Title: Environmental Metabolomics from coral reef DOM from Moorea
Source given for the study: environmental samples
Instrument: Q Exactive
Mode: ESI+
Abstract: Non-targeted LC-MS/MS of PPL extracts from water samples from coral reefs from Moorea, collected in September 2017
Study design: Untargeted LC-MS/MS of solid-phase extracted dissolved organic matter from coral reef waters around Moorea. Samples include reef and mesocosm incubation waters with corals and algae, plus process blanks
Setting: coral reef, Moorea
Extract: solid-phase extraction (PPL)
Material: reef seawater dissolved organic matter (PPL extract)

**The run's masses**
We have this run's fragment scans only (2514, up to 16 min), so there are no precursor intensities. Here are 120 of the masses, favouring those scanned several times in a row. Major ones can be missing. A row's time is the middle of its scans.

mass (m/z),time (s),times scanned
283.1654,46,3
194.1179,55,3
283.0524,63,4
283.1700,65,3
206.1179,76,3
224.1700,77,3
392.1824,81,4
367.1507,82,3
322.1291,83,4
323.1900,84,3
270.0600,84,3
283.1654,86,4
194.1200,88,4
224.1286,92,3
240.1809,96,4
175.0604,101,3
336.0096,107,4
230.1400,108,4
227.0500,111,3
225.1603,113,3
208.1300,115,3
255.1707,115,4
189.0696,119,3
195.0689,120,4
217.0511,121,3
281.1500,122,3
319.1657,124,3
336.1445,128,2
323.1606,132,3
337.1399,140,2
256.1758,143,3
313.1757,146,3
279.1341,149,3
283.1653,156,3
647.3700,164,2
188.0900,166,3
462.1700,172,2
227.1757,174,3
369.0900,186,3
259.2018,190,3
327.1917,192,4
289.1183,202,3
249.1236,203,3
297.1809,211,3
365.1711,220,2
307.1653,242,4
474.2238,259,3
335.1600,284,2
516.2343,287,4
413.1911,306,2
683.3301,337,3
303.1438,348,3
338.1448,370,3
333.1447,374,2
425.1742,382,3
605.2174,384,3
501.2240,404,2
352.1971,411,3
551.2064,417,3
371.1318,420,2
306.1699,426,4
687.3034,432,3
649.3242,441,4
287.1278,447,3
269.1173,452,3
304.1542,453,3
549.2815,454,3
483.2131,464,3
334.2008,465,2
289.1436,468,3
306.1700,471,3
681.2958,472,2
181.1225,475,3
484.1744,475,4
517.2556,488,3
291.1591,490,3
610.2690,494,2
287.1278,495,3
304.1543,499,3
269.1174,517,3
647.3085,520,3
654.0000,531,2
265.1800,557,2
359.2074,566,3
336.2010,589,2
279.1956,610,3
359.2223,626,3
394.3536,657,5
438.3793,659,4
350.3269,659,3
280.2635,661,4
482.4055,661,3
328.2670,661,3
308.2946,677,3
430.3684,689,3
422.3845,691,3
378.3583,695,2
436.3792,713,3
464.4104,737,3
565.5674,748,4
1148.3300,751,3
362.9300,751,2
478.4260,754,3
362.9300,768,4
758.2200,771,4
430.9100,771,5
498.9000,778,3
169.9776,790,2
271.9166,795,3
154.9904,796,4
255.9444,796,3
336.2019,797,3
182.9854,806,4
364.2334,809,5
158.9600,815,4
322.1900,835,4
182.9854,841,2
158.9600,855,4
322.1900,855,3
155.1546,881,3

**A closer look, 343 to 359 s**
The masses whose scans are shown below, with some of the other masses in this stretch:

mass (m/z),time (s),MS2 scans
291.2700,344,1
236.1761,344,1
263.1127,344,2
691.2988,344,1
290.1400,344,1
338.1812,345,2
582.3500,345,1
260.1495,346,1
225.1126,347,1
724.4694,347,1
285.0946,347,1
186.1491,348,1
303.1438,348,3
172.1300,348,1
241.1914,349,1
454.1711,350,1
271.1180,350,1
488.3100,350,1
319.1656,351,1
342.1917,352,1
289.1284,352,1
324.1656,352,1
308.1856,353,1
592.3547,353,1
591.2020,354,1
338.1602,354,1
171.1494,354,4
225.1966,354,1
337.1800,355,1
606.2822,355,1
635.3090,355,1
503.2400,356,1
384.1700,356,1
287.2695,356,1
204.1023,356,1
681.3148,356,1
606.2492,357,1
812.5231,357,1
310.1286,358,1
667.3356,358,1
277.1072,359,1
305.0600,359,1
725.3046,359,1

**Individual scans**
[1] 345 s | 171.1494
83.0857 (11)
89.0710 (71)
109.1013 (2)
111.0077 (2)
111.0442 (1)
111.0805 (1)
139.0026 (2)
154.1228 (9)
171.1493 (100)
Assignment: C9H19N2O+; most likely C9H18N2O as [M+H]+. No structure assigned. Estimated probability 0.97.
Peak assignments: 171.1493 = C9H19N2O+ precursor; 154.1228 = C9H16NO+ (NH3 lost); 89.0710 = C3H9N2O+ (C6H10 lost); 83.0857 = C6H11+ (C3H8N2O lost)
Possible structures for C9H18N2O [M+H]+ (probability): 2-amino-N-cyclohexylpropanamide, CC(N)C(=O)NC1CCCCC1: 7%; 3-amino-N-cyclohexylpropanamide, NCCC(=O)NC1CCCCC1: 5%; 3-(cyclohexylamino)propanamide, NC(=O)CCNC1CCCCC1: 4%; not listed: 84%

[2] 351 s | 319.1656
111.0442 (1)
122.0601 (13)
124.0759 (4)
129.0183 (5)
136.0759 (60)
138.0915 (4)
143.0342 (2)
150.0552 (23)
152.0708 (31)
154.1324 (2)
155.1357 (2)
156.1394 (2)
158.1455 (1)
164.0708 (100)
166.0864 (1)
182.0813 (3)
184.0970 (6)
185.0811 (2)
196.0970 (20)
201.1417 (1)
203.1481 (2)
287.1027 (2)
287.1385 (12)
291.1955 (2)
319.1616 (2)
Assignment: C17H23N2O4+; most likely C17H22N2O4 as [M+H]+. No structure assigned. Estimated probability 0.92.
Peak assignments: 287.1385 = C16H19N2O3+ (CH4O lost); 196.0970 = C10H14NO3+; 184.0970 = C9H14NO3+; 164.0708 = C9H10NO2+; 152.0708 = C8H10NO2+; 150.0552 = C8H8NO2+; 138.0915 = C8H12NO+; 136.0759 = C8H10NO+; 129.0183 = C5H5O4+; 122.0601 = C7H8NO+

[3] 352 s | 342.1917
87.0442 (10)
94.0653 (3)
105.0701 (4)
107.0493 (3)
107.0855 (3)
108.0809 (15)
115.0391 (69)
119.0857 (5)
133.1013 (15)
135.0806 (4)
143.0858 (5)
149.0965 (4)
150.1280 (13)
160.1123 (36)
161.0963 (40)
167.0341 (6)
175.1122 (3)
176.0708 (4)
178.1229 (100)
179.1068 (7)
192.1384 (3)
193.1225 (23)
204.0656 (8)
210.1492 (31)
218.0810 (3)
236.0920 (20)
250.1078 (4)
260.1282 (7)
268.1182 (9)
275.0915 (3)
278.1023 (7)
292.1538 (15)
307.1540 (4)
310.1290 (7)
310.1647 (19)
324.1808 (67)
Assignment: Ion formula C17H28NO6+; adduct and structure open. Estimated probability 1.00.
Peak assignments: 324.1808 = C17H26NO5+ (H2O lost); 310.1647 = C16H24NO5+ (CH4O lost); 292.1538 = C16H22NO4+; 268.1182 = C13H18NO5+ (C4H10O lost); 260.1282 = C15H18NO3+; 210.1492 = C12H20NO2+; 193.1225 = C12H17O2+; 179.1068 = C11H15O2+; 178.1229 = C11H16NO+; 176.0708 = C10H10NO2+; 167.0341 = C8H7O4+; 161.0963 = C11H13O+; 160.1123 = C11H14N+; 150.1280 = C10H16N+; 143.0858 = C11H11+; 133.1013 = C10H13+; 119.0857 = C9H11+; 115.0391 = C5H7O3+; 108.0809 = C7H10N+; 87.0442 = C4H7O2+

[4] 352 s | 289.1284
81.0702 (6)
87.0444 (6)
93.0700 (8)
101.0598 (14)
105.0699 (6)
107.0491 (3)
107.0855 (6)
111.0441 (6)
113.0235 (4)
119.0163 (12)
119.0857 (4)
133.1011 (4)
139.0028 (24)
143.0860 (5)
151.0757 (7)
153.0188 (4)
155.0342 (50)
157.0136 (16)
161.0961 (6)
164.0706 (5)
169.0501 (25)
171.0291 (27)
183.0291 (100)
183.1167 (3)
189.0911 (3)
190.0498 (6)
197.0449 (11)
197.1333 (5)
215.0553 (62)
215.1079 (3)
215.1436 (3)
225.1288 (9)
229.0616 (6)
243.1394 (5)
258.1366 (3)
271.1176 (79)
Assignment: Ion formula probably C13H21O7+. Estimated probability 0.65.
Peak assignments: 271.1176 = C13H19O6+ (H2O lost); 215.0553 = C9H11O6+ (C4H10O lost); 171.0291 = C7H7O5+; 169.0501 = C8H9O4+; 161.0961 = C11H13O+; 157.0136 = C6H5O5+; 155.0342 = C7H7O4+; 151.0757 = C9H11O2+; 143.0860 = C11H11+; 111.0441 = C6H7O2+; 107.0855 = C8H11+; 105.0699 = C8H9+; 101.0598 = C5H9O2+; 93.0700 = C7H9+; 87.0444 = C4H7O2+; 81.0702 = C6H9+

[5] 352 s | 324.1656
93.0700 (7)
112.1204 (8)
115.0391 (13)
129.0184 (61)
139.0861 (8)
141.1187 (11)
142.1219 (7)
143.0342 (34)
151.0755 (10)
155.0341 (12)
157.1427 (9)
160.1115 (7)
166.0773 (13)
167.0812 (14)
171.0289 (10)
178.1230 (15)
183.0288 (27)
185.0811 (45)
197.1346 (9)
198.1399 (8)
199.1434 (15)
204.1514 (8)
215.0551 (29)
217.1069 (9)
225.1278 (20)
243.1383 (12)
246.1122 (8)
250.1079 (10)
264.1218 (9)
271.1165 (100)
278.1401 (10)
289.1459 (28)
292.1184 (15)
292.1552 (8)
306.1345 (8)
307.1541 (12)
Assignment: C13H26NO8+; most likely C13H22O8 as [M+NH4]+. No structure assigned.

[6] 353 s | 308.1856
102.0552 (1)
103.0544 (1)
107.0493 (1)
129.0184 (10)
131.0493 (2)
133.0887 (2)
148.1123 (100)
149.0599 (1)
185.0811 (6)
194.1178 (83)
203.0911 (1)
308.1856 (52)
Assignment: Ion formula probably C17H26NO4+. Estimated probability 0.67.
Peak assignments: 308.1856 = C17H26NO4+ precursor; 194.1178 = C11H16NO2+; 185.0811 = C9H13O4+; 148.1123 = C10H14N+; 129.0184 = C5H5O4+

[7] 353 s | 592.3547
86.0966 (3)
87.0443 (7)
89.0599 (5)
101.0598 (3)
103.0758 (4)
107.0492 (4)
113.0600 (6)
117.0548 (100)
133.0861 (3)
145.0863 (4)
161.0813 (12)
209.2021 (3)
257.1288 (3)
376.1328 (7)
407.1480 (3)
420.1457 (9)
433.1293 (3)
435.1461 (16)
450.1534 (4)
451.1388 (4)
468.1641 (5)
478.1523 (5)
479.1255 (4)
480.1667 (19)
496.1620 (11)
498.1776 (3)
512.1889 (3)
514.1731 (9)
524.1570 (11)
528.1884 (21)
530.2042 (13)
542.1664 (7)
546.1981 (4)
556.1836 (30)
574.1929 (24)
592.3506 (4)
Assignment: Tentatively COC(=O)COCCOCCOCCOCCOCCOCCOCCOCCOCCOCCOCCO or a related isomer (C25H50O14, [M+NH4]+). Some main peaks are unassigned, so the spectrum may be mixed.

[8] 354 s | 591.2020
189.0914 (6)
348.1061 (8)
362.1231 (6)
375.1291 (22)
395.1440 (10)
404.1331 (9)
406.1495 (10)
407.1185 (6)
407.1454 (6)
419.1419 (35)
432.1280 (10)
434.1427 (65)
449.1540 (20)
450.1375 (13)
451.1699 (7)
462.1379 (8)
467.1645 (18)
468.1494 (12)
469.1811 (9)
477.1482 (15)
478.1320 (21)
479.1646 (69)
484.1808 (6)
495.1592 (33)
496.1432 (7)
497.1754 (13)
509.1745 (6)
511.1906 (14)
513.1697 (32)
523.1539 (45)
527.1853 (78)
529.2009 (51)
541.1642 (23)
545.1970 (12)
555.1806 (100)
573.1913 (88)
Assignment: Losses from the precursor: H2O to 573.1913, 2 H2O to 555.1806, CH2O2 to 545.1970, CH2O2 + H2O to 527.1853. Formula candidates: C22H36N2NaO15+ 0.77; C28H35N2O10S+ 0.18. The first would be C22H36N2O15 as [M+Na]+. If C22H36N2NaO15+: fragments: 573.1913 C22H34N2NaO14+, 545.1970 C21H34N2NaO13+, 529.2009 C21H34N2NaO12+, 527.1853 C21H32N2NaO12+, 513.1697 C20H30N2NaO12+, 511.1906 C21H32N2NaO11+, 484.1808 C20H31NNaO11+, 467.1645 C19H28N2NaO10+, 419.1419 C14H27O14+, 407.1454 C19H23N2O8+, 407.1185 C16H23O12+, 404.1331 C20H22NO8+, 395.1440 C16H24N2NaO8+, 375.1291 C16H23O10+, 362.1231 C16H21NNaO7+, 348.1061 C15H19NNaO7+, 189.0914 C12H13O2+. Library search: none.

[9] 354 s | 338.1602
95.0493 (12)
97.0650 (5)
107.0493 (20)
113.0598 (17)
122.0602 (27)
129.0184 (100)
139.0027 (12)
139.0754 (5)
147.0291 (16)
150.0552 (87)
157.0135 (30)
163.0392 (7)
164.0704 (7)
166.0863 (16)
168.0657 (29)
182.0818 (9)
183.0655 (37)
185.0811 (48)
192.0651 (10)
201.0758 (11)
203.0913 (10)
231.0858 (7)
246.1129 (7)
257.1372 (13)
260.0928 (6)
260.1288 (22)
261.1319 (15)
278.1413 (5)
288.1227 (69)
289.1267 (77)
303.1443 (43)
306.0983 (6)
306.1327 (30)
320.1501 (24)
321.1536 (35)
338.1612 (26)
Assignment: C17H24NO6+; most likely C17H23NO6 as [M+H]+. No structure assigned. Estimated probability 0.96.
Peak assignments: 338.1612 = C17H24NO6+ precursor; 320.1501 = C17H22NO5+ (H2O lost); 306.1327 = C16H20NO5+ (CH4O lost); 288.1227 = C16H18NO4+; 260.1288 = C15H18NO3+ (C2H6O3 lost); 260.0928 = C14H14NO4+; 246.1129 = C14H16NO3+ (C3H8O3 lost); 231.0858 = C10H15O6+; 203.0913 = C9H15O5+; 201.0758 = C9H13O5+; 192.0651 = C10H10NO3+; 185.0811 = C9H13O4+; 183.0655 = C9H11O4+; 182.0818 = C9H12NO3+; 168.0657 = C8H10NO3+; 166.0863 = C9H12NO2+; 164.0704 = C9H10NO2+; 163.0392 = C9H7O3+; 157.0135 = C6H5O5+; 150.0552 = C8H8NO2+; 147.0291 = C5H7O5+; 139.0754 = C8H11O2+; 129.0184 = C5H5O4+; 122.0602 = C7H8NO+; 113.0598 = C6H9O2+; 107.0493 = C7H7O+; 97.0650 = C6H9O+; 95.0493 = C6H7O+

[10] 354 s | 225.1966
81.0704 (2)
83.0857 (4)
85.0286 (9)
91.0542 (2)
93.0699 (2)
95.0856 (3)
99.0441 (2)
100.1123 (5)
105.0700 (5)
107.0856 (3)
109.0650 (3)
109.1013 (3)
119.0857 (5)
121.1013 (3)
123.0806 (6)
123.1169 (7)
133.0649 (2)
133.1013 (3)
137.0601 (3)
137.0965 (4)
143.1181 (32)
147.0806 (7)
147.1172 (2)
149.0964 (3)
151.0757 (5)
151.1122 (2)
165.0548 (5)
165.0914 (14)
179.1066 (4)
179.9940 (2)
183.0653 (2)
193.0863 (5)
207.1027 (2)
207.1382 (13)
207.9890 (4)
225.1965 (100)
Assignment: C13H25N2O+; most likely C13H24N2O as [M+H]+. No structure assigned. This scan alone may not settle the call. Estimated probability 0.83.
Peak assignments: 225.1965 = C13H25N2O+ precursor; 151.1122 = C10H15O+ (C3H10N2 lost); 147.1172 = C11H15+; 143.1181 = C7H15N2O+ (C6H10 lost); 137.0965 = C9H13O+ (C4H12N2 lost); 133.1013 = C10H13+; 123.1169 = C9H15+; 123.0806 = C8H11O+; 121.1013 = C9H13+; 119.0857 = C9H11+; 109.1013 = C8H13+; 109.0650 = C7H9O+; 107.0856 = C8H11+; 105.0700 = C8H9+; 100.1123 = C6H14N+; 95.0856 = C7H11+; 93.0699 = C7H9+; 91.0542 = C7H7+; 83.0857 = C6H11+; 81.0704 = C6H9+

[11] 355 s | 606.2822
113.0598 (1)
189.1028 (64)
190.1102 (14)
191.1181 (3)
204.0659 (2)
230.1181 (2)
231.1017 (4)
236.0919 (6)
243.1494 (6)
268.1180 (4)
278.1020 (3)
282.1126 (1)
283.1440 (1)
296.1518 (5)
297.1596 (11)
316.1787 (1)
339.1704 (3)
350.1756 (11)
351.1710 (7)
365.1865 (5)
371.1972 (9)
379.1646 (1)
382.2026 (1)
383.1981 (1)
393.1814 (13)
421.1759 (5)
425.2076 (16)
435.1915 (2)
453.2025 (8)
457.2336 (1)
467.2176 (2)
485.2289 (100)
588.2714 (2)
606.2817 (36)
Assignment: Ion formula probably C33H40N3O8+. Estimated probability 0.56.
Peak assignments: 606.2817 = C33H40N3O8+ precursor; 485.2289 = C26H33N2O7+; 453.2025 = C25H29N2O6+; 425.2076 = C24H29N2O5+; 421.1759 = C24H25N2O5+; 393.1814 = C23H25N2O4+; 371.1972 = C21H27N2O4+; 365.1865 = C22H25N2O3+; 351.1710 = C21H23N2O3+; 350.1756 = C22H24NO3+; 297.1596 = C18H21N2O2+; 268.1180 = C13H18NO5+; 243.1494 = C15H19N2O+; 236.0919 = C12H14NO4+; 190.1102 = C11H14N2O+•; 189.1028 = C11H13N2O+

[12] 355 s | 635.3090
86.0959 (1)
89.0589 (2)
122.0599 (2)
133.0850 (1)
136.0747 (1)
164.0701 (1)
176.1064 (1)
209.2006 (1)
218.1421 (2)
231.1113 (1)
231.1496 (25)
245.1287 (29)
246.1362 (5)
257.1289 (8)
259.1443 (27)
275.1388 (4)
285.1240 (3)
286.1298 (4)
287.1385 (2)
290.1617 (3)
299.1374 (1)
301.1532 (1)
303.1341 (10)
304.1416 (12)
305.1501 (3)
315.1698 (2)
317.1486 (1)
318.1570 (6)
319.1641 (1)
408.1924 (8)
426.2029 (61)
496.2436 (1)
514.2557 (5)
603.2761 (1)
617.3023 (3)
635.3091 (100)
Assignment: Formula candidates: C34H43N4O8+ 0.13. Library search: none.

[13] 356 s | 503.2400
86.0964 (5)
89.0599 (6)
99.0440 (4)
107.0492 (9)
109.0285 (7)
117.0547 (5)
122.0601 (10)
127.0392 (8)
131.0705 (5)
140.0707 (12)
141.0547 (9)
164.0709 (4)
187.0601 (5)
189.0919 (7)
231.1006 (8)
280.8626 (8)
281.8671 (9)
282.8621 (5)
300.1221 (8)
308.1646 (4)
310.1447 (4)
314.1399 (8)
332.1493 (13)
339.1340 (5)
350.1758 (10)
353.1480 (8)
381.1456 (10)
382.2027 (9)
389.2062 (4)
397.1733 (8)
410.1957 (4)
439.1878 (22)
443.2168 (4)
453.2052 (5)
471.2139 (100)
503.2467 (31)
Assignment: Losses from the precursor: CH4O to 471.2139. Fragments with one fitting formula: 141.0547 C7H9O3+, 140.0707 C7H10NO2+, 131.0705 C6H11O3+, 127.0392 C6H7O3+, 122.0601 C7H8NO+, 109.0285 C6H5O2+, 107.0492 C7H7O+, 89.0599 C4H9O2+, 86.0964 C5H12N+. Formula candidates: C26H35N2O8+ 0.13. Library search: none.

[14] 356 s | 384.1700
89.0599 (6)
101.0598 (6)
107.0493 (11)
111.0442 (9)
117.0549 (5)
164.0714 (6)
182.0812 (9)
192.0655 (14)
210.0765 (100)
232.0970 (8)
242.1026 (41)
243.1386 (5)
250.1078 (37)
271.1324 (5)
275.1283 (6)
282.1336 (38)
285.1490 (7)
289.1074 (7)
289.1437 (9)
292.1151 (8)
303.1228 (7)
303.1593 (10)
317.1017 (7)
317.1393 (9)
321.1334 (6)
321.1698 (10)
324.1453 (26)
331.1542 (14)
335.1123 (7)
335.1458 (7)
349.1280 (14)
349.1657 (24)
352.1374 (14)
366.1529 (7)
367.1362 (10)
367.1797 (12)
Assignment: Likely metal adduct ion. This scan alone may not settle the call. Estimated probability 0.75.

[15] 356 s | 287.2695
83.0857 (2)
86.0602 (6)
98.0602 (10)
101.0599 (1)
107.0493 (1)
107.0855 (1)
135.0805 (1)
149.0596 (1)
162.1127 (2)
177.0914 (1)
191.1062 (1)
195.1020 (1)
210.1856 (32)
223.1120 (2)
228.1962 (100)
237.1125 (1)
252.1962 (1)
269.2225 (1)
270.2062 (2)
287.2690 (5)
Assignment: Ion formula C16H35N2O2+; adduct and structure open. Estimated probability 0.99.
Peak assignments: 287.2690 = C16H35N2O2+ precursor; 228.1962 = C13H26NO2+ (C3H9N lost); 210.1856 = C13H24NO+; 98.0602 = C5H8NO+; 86.0602 = C4H8NO+

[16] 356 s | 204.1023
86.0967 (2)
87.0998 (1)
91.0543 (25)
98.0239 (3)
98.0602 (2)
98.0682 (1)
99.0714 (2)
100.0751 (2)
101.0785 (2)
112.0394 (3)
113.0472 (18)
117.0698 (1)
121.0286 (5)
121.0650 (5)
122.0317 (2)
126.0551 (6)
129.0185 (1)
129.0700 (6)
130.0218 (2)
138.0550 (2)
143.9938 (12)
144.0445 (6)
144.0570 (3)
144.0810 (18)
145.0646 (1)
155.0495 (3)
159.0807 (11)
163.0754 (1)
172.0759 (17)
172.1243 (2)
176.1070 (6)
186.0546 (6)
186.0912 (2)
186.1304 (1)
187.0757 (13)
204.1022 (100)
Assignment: Ion formula C12H14NO2+; adduct and structure open. Estimated probability 1.00.
Peak assignments: 204.1022 = C12H14NO2+ precursor; 187.0757 = C12H11O2+ (NH3 lost); 186.0912 = C12H12NO+ (H2O lost); 176.1070 = C11H14NO+ (CO lost); 172.0759 = C11H10NO+ (CH4O lost); 163.0754 = C10H11O2+ (C2H3N lost); 159.0807 = C11H11O+ (CH3NO lost); 155.0495 = C11H7O+; 145.0646 = C10H9O+ (C2H5NO lost); 144.0810 = C10H10N+ (C2H4O2 lost); 144.0570 = C10H8O+•; 144.0445 = C9H6NO+ (C3H8O lost); 138.0550 = C7H8NO2+ (C5H6 lost); 129.0700 = C10H9+ (C2H5NO2 lost); 126.0551 = C6H8NO2+ (C6H6 lost); 121.0650 = C8H9O+ (C4H5NO lost); 121.0286 = C7H5O2+ (C5H9N lost); 112.0394 = C5H6NO2+ (C7H8 lost); 100.0751 = C5H10NO+; 98.0602 = C5H8NO+; 98.0239 = C4H4NO2+; 91.0543 = C7H7+

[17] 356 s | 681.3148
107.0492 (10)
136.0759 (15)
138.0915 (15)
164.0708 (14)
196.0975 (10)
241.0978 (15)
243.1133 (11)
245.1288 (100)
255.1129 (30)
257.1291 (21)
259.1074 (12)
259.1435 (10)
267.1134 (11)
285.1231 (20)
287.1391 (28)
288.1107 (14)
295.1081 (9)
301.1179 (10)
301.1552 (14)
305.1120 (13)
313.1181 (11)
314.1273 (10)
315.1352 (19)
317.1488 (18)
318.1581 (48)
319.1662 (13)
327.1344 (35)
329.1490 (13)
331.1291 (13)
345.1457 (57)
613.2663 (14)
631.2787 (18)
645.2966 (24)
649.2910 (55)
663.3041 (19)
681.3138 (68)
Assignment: Losses from the precursor: H2O to 663.3041. Fragments with one fitting formula: 138.0915 C8H12NO+, 136.0759 C8H10NO+, 107.0492 C7H7O+. Formula candidates: C38H46N2NaO8+ 0.26. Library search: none.

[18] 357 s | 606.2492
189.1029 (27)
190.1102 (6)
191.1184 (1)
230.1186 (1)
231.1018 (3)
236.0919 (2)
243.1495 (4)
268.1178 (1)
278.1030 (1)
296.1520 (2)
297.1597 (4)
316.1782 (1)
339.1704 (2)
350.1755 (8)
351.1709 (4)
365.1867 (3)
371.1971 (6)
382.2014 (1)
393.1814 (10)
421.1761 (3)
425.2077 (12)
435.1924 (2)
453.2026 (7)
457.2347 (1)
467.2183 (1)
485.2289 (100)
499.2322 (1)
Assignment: Formula candidates: C29H40N3O9S+ 0.10. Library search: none.

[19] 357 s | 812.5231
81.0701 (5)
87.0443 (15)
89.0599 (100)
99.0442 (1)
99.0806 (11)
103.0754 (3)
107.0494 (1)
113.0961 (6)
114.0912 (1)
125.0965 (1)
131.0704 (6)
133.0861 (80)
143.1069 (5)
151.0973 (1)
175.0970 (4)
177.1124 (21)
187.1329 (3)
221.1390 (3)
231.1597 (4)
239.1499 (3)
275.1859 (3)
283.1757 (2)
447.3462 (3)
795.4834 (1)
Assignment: C36H78NO18+; most likely C36H74O18 as [M+NH4]+. No structure assigned. Estimated probability 0.91. Likely class: Organooxygen compounds.
Peak assignments: 177.1124 = C8H17O4+; 143.1069 = C8H15O2+; 133.0861 = C6H13O3+; 131.0704 = C6H11O3+; 113.0961 = C7H13O+; 99.0806 = C6H11O+; 89.0599 = C4H9O2+; 87.0443 = C4H7O2+; 81.0701 = C6H9+

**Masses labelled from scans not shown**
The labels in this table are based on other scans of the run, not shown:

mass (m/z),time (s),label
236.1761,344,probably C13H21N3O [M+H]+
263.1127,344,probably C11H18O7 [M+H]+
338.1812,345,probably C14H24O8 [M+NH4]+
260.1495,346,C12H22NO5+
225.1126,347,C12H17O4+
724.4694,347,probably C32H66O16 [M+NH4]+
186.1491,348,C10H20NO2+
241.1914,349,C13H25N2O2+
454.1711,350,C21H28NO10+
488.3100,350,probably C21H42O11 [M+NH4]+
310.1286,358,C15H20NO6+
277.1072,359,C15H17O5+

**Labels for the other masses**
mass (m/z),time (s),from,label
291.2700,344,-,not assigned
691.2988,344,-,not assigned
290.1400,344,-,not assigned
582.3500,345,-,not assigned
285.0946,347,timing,probably [M+Na]+ of the molecule that gives 263.1127 (C11H18O7)
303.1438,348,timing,probably [M+H-H2O]+ of the molecule that gives 338.1812 (C14H24O8)
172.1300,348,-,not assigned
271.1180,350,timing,probably [M+H-2H2O]+ of the molecule that gives 324.1656 (C13H22O8)
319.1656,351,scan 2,probably C17H22N2O4 [M+H]+
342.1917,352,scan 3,C17H28NO6+
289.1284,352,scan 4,tentatively C13H21O7+
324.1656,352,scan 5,probably C13H22O8 [M+NH4]+
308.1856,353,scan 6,tentatively C17H26NO4+
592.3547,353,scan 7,"tentatively COC(=O)COCCOCCOCCOCCOCCOCCOCCOCCOCCOCCOCCO or an isomer, C25H50O14 [M+NH4]+ (the spectrum may be mixed), usually a lab contaminant"
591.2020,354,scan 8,not assigned
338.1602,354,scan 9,probably C17H23NO6 [M+H]+
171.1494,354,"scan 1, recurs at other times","probably C9H18N2O [M+H]+ (perhaps background, or a peak's tail)"
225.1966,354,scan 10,probably C13H24N2O [M+H]+
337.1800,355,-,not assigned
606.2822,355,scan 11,tentatively C33H40N3O8+
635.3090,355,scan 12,not assigned
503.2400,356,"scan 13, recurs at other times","not assigned (perhaps background, or a peak's tail)"
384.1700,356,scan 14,probably a metal adduct ion
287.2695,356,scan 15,C16H35N2O2+
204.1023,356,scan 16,C12H14NO2+
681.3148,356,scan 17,not assigned
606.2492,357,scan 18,not assigned
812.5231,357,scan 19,probably C36H74O18 [M+NH4]+
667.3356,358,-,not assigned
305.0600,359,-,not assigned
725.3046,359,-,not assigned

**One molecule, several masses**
- At 344 s, 2 masses probably come from one molecule, C11H18O7: 263.1127 [M+H]+ and 285.0946 [M+Na]+.
- At 345 s, 2 masses probably come from one molecule, C14H24O8: 338.1812 [M+NH4]+ and 303.1438 [M+H-H2O]+.
- At 352 s, 2 masses probably come from one molecule, C13H22O8: 324.1656 [M+NH4]+ and 271.1180 [M+H-2H2O]+.